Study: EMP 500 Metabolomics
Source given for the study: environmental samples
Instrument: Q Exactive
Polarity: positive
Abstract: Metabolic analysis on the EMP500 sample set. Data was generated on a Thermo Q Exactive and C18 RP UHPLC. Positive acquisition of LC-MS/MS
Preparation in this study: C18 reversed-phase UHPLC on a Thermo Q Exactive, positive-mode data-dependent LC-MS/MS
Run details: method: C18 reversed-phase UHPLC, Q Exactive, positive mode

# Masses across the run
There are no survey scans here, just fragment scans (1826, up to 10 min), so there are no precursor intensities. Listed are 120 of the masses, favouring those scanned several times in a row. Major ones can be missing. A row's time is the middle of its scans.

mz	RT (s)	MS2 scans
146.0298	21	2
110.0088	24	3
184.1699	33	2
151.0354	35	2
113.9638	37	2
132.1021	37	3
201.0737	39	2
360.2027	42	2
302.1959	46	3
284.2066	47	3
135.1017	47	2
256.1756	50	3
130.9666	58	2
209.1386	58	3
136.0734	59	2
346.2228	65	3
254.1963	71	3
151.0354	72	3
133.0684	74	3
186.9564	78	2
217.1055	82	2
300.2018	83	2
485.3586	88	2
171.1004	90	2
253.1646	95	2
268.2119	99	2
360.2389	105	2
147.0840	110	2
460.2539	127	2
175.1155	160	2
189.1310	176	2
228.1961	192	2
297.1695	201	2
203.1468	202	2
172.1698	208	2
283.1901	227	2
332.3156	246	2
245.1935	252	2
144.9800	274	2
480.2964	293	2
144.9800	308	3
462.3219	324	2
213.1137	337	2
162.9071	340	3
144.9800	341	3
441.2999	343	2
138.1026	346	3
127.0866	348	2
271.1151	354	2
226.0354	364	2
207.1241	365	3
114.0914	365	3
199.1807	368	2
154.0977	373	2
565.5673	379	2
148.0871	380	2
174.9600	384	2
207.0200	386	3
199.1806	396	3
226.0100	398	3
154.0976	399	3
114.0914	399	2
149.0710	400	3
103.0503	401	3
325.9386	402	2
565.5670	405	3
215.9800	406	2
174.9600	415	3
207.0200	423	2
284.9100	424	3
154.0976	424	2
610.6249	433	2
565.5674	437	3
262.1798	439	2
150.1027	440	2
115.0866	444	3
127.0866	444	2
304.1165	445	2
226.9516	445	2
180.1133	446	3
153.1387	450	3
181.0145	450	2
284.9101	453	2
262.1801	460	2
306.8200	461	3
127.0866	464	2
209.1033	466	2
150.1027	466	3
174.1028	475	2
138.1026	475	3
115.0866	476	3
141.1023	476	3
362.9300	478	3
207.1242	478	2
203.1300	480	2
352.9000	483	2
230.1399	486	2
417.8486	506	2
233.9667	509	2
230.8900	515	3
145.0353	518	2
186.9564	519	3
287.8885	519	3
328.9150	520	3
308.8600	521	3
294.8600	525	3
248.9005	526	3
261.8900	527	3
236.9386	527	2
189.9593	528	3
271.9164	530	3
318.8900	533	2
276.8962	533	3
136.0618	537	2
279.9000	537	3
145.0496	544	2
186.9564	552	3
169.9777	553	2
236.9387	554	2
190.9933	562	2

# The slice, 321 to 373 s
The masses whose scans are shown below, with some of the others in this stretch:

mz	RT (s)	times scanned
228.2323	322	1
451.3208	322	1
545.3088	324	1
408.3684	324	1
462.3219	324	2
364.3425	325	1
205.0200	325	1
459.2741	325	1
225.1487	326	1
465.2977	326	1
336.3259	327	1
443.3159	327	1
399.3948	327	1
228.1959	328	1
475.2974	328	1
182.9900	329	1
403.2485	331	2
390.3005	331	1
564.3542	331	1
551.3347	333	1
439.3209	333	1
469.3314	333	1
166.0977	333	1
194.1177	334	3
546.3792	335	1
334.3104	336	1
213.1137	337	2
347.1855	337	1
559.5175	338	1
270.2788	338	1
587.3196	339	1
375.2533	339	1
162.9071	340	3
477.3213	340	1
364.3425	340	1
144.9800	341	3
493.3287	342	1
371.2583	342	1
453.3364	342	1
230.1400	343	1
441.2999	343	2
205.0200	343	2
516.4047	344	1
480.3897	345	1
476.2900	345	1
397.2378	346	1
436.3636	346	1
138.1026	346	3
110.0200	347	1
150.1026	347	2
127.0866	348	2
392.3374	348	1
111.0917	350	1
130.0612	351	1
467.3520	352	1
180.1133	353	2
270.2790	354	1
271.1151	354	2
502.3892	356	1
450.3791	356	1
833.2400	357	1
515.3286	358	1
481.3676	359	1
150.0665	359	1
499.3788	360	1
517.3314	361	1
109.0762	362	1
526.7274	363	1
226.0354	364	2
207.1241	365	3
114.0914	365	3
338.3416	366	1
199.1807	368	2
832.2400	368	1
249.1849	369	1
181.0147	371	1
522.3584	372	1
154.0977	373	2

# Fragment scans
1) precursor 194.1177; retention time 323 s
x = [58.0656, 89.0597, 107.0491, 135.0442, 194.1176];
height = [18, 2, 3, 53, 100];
Likely formula C11H16NO2 ([M]+, ion C11H16NO2+).
Peak assignments:
- 194.1176 C11H16NO2+ (precursor)
- 135.0442 C8H7O2+ (loss of C3H9N)
- 107.0491 C7H7O+ (loss of C4H9NO)
- 58.0656 C3H8N+
Chance of each structure for C11H16NO2 [M]+:
- (4-carboxyphenyl)methyl-trimethylazanium, C[N+](C)(C)Cc1ccc(C(=O)O)cc1 0.57
- (3-carboxyphenyl)methyl-trimethylazanium, C[N+](C)(C)Cc1cccc(C(=O)O)c1 0.06
- none of these 0.37

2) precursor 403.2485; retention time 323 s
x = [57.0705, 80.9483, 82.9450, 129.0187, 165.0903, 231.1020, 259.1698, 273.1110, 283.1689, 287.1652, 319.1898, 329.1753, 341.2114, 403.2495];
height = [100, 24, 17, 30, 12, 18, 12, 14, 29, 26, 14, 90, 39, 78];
Tentative composition C24H35O5+.
Peak assignments:
- 403.2495 C24H35O5+ (precursor)
- 341.2114 C22H29O3+ (loss of C2H6O2)
- 329.1753 C20H25O4+ (loss of C4H10O)
- 319.1898 C19H27O4+ (loss of C5H8O)
- 287.1652 C18H23O3+
- 283.1689 C19H23O2+
- 273.1110 C16H17O4+
- 259.1698 C17H23O2+
- 231.1020 C14H15O3+
- 165.0903 C10H13O2+
- 129.0187 C5H5O4+
- 57.0705 C4H9+

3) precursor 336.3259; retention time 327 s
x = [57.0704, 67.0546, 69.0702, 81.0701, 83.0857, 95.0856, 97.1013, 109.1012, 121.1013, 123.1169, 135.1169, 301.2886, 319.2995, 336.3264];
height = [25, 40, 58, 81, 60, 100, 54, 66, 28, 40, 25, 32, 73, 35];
The ion is C22H42NO+.
Peak assignments:
- 336.3264 C22H42NO+ (precursor)
- 319.2995 C22H39O+ (loss of NH3)
- 301.2886 C22H37+ (loss of H2O + NH3)
- 135.1169 C10H15+
- 123.1169 C9H15+
- 121.1013 C9H13+
- 109.1012 C8H13+
- 97.1013 C7H13+
- 95.0856 C7H11+
- 83.0857 C6H11+
- 81.0701 C6H9+
- 69.0702 C5H9+
- 67.0546 C5H7+
- 57.0704 C4H9+

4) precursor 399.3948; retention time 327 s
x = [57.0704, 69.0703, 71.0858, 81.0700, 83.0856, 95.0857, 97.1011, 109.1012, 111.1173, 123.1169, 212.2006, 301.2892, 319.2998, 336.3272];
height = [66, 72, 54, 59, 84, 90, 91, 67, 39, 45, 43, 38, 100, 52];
Candidate ion formulas, none certain: C24H51N2O2+, score 0.39. Low-mass fragments fit 123.1169 C9H15+, 111.1173 C8H15+, 109.1012 C8H13+, 97.1011 C7H13+, 95.0857 C7H11+, 83.0856 C6H11+, 81.0700 C6H9+, 71.0858 C5H11+, 69.0703 C5H9+, 57.0704 C4H9+.

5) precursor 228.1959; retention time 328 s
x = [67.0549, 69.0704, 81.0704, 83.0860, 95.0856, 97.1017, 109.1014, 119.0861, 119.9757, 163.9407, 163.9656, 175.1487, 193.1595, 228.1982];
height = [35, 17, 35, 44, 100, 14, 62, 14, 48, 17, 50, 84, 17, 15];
The ion is C13H26NO2+.
Peak assignments:
- 228.1982 C13H26NO2+ (precursor)
- 193.1595 C13H21O+ (loss of H2O + NH3)
- 175.1487 C13H19+ (loss of 2 H2O + NH3)
- 119.0861 C9H11+
- 109.1014 C8H13+
- 97.1017 C7H13+
- 95.0856 C7H11+
- 83.0860 C6H11+
- 81.0704 C6H9+
- 69.0704 C5H9+
- 67.0549 C5H7+

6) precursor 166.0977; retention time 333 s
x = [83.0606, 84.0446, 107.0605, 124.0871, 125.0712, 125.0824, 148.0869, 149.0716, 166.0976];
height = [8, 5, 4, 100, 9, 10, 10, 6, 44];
Likely formula C8H11N3O ([M+H]+, ion C8H12N3O+).
Peak assignments:
- 166.0976 C8H12N3O+ (precursor)
- 149.0716 C8H9N2O+ (loss of NH3)
- 148.0869 C8H10N3+ (loss of H2O)
- 125.0712 C6H9N2O+ (loss of C2H3N)
- 124.0871 C6H10N3+ (loss of C2H2O)
- 107.0605 C6H7N2+ (loss of C2H5NO)
- 84.0446 C4H6NO+ (loss of C4H6N2)
- 83.0606 C4H7N2+ (loss of C4H5NO)
Chance of each structure for C8H11N3O [M+H]+:
- N-(2,5-dimethylpyrimidin-4-yl)acetamide, CC(=O)Nc1nc(C)ncc1C (in silico) 0.09
- CC(=O)Nc1cnc(C)nc1C (in silico) 0.04
- CC(=O)Nc1nc(C)cnc1C (in silico) 0.04
- none of these 0.83

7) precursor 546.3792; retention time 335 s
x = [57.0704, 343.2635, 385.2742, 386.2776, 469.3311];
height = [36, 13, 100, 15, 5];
Likely formula C32H48O6 ([M+NH4]+, ion C32H52NO6+). Class: Prenol lipids.
Peak assignments:
- 469.3311 C30H45O4+ (loss of C2H7NO2)
- 385.2742 C25H37O3+
- 343.2635 C23H35O2+
- 57.0704 C4H9+

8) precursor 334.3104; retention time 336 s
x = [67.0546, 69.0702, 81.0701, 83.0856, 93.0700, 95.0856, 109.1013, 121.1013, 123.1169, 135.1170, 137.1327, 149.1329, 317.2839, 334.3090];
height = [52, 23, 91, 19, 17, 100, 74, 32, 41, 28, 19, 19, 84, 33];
The ion is C22H40NO+.
Peak assignments:
- 334.3090 C22H40NO+ (precursor)
- 317.2839 C22H37O+ (loss of NH3)
- 149.1329 C11H17+
- 137.1327 C10H17+
- 135.1170 C10H15+
- 123.1169 C9H15+
- 121.1013 C9H13+
- 109.1013 C8H13+
- 95.0856 C7H11+
- 93.0700 C7H9+
- 83.0856 C6H11+
- 81.0701 C6H9+
- 69.0702 C5H9+
- 67.0546 C5H7+

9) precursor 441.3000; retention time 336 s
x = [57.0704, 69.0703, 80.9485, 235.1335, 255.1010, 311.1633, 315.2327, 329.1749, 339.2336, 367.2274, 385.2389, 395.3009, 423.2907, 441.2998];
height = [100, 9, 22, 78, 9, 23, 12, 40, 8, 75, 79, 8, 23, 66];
The ion is C28H41O4+.
Peak assignments:
- 441.2998 C28H41O4+ (precursor)
- 423.2907 C28H39O3+ (loss of H2O)
- 385.2389 C24H33O4+ (loss of C4H8)
- 367.2274 C24H31O3+ (loss of C4H10O)
- 339.2336 C23H31O2+
- 329.1749 C20H25O4+
- 315.2327 C21H31O2+
- 311.1633 C20H23O3+
- 255.1010 C16H15O3+
- 235.1335 C14H19O3+
- 69.0703 C5H9+
- 57.0704 C4H9+

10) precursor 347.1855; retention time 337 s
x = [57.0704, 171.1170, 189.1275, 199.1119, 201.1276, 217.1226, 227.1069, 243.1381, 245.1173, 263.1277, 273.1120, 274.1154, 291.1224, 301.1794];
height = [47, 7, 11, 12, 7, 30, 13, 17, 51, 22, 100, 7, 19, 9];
The ion is C20H27O5+.
Peak assignments:
- 301.1794 C19H25O3+ (loss of CH2O2)
- 291.1224 C16H19O5+ (loss of C4H8)
- 273.1120 C16H17O4+ (loss of C4H10O)
- 263.1277 C15H19O4+ (loss of C5H8O)
- 245.1173 C15H17O3+
- 243.1381 C16H19O2+
- 227.1069 C15H15O2+
- 217.1226 C14H17O2+
- 201.1276 C14H17O+
- 199.1119 C14H15O+
- 189.1275 C13H17O+
- 171.1170 C13H15+
- 57.0704 C4H9+

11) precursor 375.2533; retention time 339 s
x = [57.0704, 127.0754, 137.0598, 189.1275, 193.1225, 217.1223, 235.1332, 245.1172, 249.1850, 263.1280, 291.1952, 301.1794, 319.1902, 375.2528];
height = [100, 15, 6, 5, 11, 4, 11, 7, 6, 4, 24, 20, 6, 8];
The ion is C23H35O4+.
Peak assignments:
- 375.2528 C23H35O4+ (precursor)
- 319.1902 C19H27O4+ (loss of C4H8)
- 301.1794 C19H25O3+ (loss of C4H10O)
- 291.1952 C18H27O3+ (loss of C5H8O)
- 249.1850 C16H25O2+
- 245.1172 C15H17O3+
- 235.1332 C14H19O3+
- 217.1223 C14H17O2+
- 193.1225 C12H17O2+
- 189.1275 C13H17O+
- 137.0598 C8H9O2+
- 127.0754 C7H11O2+
- 57.0704 C4H9+

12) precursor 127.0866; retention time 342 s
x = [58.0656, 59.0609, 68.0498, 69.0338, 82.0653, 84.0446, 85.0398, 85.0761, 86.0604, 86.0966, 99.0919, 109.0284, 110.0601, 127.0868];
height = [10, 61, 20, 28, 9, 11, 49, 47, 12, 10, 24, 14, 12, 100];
The ion is C6H11N2O+.
Peak assignments:
- 127.0868 C6H11N2O+ (precursor)
- 110.0601 C6H8NO+ (loss of NH3)
- 99.0919 C5H11N2+ (loss of CO)
- 86.0604 C4H8NO+ (loss of C2H3N)
- 85.0761 C4H9N2+ (loss of C2H2O)
- 85.0398 C3H5N2O+ (loss of C3H6)
- 84.0446 C4H6NO+ (loss of C2H5N)
- 82.0653 C5H8N+ (loss of CH3NO)
- 69.0338 C4H5O+ (loss of C2H6N2)
- 68.0498 C4H6N+ (loss of C2H5NO)
- 59.0609 C2H7N2+ (loss of C4H4O)
- 58.0656 C3H8N+ (loss of C3H3NO)

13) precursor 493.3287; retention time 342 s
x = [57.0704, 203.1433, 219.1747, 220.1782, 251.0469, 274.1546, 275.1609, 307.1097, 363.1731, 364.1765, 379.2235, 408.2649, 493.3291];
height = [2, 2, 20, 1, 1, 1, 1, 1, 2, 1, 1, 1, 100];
Tentative composition C30H46NaO4+.
Peak assignments:
- 493.3291 C30H46NaO4+ (precursor)
- 379.2235 C23H32NaO3+
- 275.1609 C15H24NaO3+
- 219.1747 C15H23O+
- 203.1433 C14H19O+
- 57.0704 C4H9+

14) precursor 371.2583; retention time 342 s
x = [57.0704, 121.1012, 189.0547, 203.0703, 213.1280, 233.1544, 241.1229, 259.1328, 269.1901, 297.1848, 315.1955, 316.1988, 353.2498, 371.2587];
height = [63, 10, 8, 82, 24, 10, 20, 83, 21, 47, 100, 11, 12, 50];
The ion is C24H35O3+.
Peak assignments:
- 371.2587 C24H35O3+ (precursor)
- 353.2498 C24H33O2+ (loss of H2O)
- 315.1955 C20H27O3+ (loss of C4H8)
- 297.1848 C20H25O2+ (loss of C4H10O)
- 269.1901 C19H25O+
- 259.1328 C16H19O3+
- 241.1229 C16H17O2+
- 233.1544 C15H21O2+
- 213.1280 C15H17O+
- 203.0703 C12H11O3+
- 189.0547 C11H9O3+
- 121.1012 C9H13+
- 57.0704 C4H9+

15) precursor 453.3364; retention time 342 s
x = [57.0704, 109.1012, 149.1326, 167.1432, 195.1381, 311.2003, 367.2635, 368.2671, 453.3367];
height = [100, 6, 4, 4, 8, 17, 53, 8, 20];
The ion is C30H45O3+.
Peak assignments:
- 453.3367 C30H45O3+ (precursor)
- 367.2635 C25H35O2+ (loss of C5H10O)
- 311.2003 C21H27O2+
- 195.1381 C12H19O2+
- 109.1012 C8H13+
- 57.0704 C4H9+

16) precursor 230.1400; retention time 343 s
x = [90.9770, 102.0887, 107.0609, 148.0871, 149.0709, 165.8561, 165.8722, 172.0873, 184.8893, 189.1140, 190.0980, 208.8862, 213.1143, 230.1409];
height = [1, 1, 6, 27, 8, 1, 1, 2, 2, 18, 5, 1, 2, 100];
The ion is C12H16N5+.
Peak assignments:
- 230.1409 C12H16N5+ (precursor)
- 213.1143 C12H13N4+ (loss of NH3)
- 189.1140 C10H13N4+ (loss of C2H3N)
- 172.0873 C10H10N3+ (loss of C2H6N2)
- 149.0709 C6H7N5+•
- 148.0871 C8H10N3+ (loss of C4H6N2)
- 107.0609 C6H7N2+

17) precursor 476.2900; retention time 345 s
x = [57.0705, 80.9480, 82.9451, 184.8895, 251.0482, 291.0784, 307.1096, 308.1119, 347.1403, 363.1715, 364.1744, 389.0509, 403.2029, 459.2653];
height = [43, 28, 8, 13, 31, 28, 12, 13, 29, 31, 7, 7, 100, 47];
Candidate ion formulas, none certain: C27H43NO4P+, score 0.63; C29H38N3O3+, score 0.36. If C27H43NO4P+: assigned ions: 459.2653 C27H40O4P+, 403.2029 C23H32O4P+, 363.1715 C20H28O4P+, 347.1403 C19H24O4P+, 307.1096 C16H20O4P+, 291.0784 C15H16O4P+, 57.0705 C4H9+. Neutral losses: NH3 to 459.2653.

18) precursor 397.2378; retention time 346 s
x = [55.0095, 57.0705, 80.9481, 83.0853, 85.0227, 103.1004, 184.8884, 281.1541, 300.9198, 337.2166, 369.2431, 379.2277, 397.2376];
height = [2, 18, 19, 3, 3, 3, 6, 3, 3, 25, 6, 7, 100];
Tentative composition C25H33O4+.
Peak assignments:
- 397.2376 C25H33O4+ (precursor)
- 379.2277 C25H31O3+ (loss of H2O)
- 369.2431 C24H33O3+ (loss of CO)
- 337.2166 C23H29O2+ (loss of C2H4O2)
- 281.1541 C19H21O2+
- 83.0853 C6H11+
- 57.0705 C4H9+

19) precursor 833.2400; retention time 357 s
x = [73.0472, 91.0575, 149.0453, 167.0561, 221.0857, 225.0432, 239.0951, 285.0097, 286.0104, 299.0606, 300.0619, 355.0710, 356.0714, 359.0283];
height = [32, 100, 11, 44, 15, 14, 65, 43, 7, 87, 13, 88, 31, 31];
Reads as siloxane background ion.

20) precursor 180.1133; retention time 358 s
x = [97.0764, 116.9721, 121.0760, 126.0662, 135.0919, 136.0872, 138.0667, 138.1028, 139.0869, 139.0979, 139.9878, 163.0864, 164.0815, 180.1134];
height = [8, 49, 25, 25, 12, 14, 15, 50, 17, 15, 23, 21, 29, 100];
Tentative composition C9H14N3O+.
Peak assignments:
- 180.1134 C9H14N3O+ (precursor)
- 164.0815 C8H10N3O+ (loss of CH4)
- 163.0864 C9H11N2O+ (loss of NH3)
- 139.0869 C7H11N2O+ (loss of C2H3N)
- 138.1028 C7H12N3+ (loss of C2H2O)
- 138.0667 C6H8N3O+ (loss of C3H6)
- 136.0872 C7H10N3+ (loss of C2H4O)
- 135.0919 C8H11N2+ (loss of CH3NO)
- 126.0662 C5H8N3O+ (loss of C4H6)
- 121.0760 C7H9N2+ (loss of C2H5NO)
- 97.0764 C5H9N2+ (loss of C4H5NO)

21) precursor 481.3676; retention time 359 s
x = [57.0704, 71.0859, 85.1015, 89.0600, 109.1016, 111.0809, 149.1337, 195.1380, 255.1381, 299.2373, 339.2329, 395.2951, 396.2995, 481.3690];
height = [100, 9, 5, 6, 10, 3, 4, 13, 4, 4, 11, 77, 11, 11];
Likely formula C32H48O3 ([M+H]+, ion C32H49O3+).
Peak assignments:
- 481.3690 C32H49O3+ (precursor)
- 395.2951 C27H39O2+ (loss of C5H10O)
- 339.2329 C23H31O2+
- 299.2373 C21H31O+
- 195.1380 C12H19O2+
- 109.1016 C8H13+
- 85.1015 C6H13+
- 71.0859 C5H11+
- 57.0704 C4H9+

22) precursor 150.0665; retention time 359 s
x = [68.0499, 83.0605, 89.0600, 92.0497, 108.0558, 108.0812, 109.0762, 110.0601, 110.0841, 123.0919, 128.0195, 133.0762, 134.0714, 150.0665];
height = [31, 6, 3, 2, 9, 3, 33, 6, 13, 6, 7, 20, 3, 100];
Tentative composition C7H8N3O+. The call may need more than this one scan.

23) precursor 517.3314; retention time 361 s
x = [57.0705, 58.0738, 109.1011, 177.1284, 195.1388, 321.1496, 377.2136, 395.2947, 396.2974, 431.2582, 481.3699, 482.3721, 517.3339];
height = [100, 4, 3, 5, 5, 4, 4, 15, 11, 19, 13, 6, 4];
Tentative composition C34H45O4+.
Peak assignments:
- 517.3339 C34H45O4+ (precursor)
- 431.2582 C29H35O3+ (loss of C5H10O)
- 395.2947 C27H39O2+
- 195.1388 C12H19O2+
- 177.1284 C12H17O+
- 57.0705 C4H9+

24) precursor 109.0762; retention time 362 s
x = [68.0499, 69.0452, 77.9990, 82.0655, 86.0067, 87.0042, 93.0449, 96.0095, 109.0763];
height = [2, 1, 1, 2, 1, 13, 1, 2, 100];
Likely formula C6H8N2 ([M+H]+, ion C6H9N2+).

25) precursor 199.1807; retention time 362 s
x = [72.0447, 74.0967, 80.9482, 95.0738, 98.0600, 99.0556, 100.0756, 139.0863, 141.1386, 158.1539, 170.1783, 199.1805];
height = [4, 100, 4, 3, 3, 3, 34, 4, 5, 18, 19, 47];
Likely formula C11H22N2O ([M+H]+, ion C11H23N2O+).
Peak assignments:
- 199.1805 C11H23N2O+ (precursor)
- 158.1539 C9H20NO+ (loss of C2H3N)
- 141.1386 C8H17N2+ (loss of C3H6O)
- 100.0756 C5H10NO+ (loss of C6H13N)
- 74.0967 C4H12N+
Chance of each structure for C11H22N2O [M+H]+:
- 3-cyclohexyl-1,1-diethylurea, CCN(CC)C(=O)NC1CCCCC1 0.36
- none of these 0.64

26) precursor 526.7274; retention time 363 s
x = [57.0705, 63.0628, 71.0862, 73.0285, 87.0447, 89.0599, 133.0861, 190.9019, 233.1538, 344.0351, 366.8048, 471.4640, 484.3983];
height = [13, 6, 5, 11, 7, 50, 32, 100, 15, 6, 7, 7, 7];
Low-mass fragments fit 89.0599 C4H9O2+, 87.0447 C4H7O2+, 73.0285 C3H5O2+, 71.0862 C5H11+, 57.0705 C4H9+.

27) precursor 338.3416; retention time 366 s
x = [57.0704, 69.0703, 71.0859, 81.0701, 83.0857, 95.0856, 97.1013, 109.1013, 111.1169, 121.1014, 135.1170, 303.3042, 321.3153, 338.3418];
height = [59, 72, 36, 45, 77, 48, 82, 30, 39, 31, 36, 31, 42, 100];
Likely formula C22H43NO ([M+H]+, ion C22H44NO+).
Peak assignments:
- 338.3418 C22H44NO+ (precursor)
- 321.3153 C22H41O+ (loss of NH3)
- 303.3042 C22H39+ (loss of H2O + NH3)
- 135.1170 C10H15+
- 121.1014 C9H13+
- 111.1169 C8H15+
- 109.1013 C8H13+
- 97.1013 C7H13+
- 95.0856 C7H11+
- 83.0857 C6H11+
- 81.0701 C6H9+
- 71.0859 C5H11+
- 69.0703 C5H9+
- 57.0704 C4H9+

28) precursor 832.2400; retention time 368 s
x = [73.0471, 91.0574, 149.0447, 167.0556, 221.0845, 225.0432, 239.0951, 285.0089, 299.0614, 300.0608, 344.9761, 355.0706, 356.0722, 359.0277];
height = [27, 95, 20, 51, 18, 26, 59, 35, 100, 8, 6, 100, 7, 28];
Reads as siloxane background ion.

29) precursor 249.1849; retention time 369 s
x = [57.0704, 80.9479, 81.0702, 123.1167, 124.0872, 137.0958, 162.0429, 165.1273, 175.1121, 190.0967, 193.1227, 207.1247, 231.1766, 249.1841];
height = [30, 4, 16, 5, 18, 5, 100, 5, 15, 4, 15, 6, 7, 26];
Likely formula C16H24O2 ([M+H]+, ion C16H25O2+).

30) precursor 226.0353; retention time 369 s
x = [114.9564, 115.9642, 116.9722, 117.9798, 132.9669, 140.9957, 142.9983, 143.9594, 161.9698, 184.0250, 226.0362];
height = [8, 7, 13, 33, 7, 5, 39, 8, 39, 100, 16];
Reads as inorganic or metal-containing ion. A better scan would help confirm this.

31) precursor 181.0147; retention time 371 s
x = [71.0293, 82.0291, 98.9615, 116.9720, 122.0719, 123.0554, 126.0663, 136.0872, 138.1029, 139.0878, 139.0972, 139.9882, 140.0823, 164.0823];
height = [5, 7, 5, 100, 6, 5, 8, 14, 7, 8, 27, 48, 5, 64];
Reads as inorganic or metal-containing ion. A better scan would help confirm this.

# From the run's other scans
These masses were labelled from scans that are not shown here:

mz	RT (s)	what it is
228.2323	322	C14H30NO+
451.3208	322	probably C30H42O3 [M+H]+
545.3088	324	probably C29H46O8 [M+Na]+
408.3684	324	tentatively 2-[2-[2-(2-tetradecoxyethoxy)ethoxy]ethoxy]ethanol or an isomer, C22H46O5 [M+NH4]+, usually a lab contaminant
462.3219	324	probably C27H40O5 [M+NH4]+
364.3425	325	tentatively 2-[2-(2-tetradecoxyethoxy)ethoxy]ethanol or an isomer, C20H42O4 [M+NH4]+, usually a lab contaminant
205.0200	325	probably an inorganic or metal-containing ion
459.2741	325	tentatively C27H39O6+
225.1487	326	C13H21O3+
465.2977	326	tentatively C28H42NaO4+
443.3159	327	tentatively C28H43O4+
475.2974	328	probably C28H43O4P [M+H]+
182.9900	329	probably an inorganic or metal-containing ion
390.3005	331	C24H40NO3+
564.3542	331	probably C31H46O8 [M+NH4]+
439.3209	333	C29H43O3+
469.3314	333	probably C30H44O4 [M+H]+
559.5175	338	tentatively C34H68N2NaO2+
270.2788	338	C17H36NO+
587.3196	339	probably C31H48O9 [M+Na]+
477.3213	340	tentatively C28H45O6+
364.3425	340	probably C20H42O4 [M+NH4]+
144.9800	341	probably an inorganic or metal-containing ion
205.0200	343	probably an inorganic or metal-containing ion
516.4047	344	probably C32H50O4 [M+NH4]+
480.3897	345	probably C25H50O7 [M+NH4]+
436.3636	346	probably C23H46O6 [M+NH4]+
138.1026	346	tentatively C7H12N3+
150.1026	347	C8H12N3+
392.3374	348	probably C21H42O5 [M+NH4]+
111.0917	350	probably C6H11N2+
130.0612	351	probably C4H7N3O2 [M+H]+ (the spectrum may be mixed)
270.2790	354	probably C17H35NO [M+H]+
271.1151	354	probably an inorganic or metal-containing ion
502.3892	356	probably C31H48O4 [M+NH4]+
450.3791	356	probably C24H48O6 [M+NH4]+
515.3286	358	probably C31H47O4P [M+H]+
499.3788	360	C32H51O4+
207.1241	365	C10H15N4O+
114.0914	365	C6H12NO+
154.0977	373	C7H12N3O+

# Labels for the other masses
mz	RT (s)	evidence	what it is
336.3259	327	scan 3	C22H42NO+
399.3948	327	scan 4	not assigned
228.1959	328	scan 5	C13H26NO2+
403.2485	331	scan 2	tentatively C24H35O5+
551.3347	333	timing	probably [M+Na]+ of the molecule that gives 546.3792 (C32H48O6)
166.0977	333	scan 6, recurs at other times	probably C8H11N3O [M+H]+ (perhaps background, or a peak's tail)
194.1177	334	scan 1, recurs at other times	probably C11H16NO2 [M]+ (perhaps background, or a peak's tail)
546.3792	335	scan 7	probably C32H48O6 [M+NH4]+
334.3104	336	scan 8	C22H40NO+
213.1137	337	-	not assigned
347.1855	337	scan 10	C20H27O5+
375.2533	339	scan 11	C23H35O4+
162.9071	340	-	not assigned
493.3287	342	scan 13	tentatively C30H46NaO4+
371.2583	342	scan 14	C24H35O3+
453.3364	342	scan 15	C30H45O3+
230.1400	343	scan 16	C12H16N5+
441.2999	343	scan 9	C28H41O4+
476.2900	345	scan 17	not assigned
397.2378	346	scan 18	tentatively C25H33O4+
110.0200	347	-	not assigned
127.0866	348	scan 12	C6H11N2O+
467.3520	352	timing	probably [M+H-H2O]+ of the molecule that gives 502.3892 (C31H48O4)
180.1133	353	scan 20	tentatively C9H14N3O+
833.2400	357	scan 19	probably a siloxane background ion
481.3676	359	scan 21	probably C32H48O3 [M+H]+
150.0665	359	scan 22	tentatively C7H8N3O+
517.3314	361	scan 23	tentatively C34H45O4+
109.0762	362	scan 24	probably C6H8N2 [M+H]+
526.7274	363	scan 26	not assigned
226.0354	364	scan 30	probably an inorganic or metal-containing ion
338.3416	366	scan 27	probably C22H43NO [M+H]+
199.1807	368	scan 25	probably C11H22N2O [M+H]+
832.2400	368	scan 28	probably a siloxane background ion
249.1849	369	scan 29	probably C16H24O2 [M+H]+
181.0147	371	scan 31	probably an inorganic or metal-containing ion
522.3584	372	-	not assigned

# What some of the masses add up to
- At 335 s, 2 masses probably come from one molecule, C32H48O6: 546.3792 [M+NH4]+ and 551.3347 [M+Na]+.
- At 356 s, 2 masses probably come from one molecule, C31H48O4: 502.3892 [M+NH4]+ and 467.3520 [M+H-H2O]+.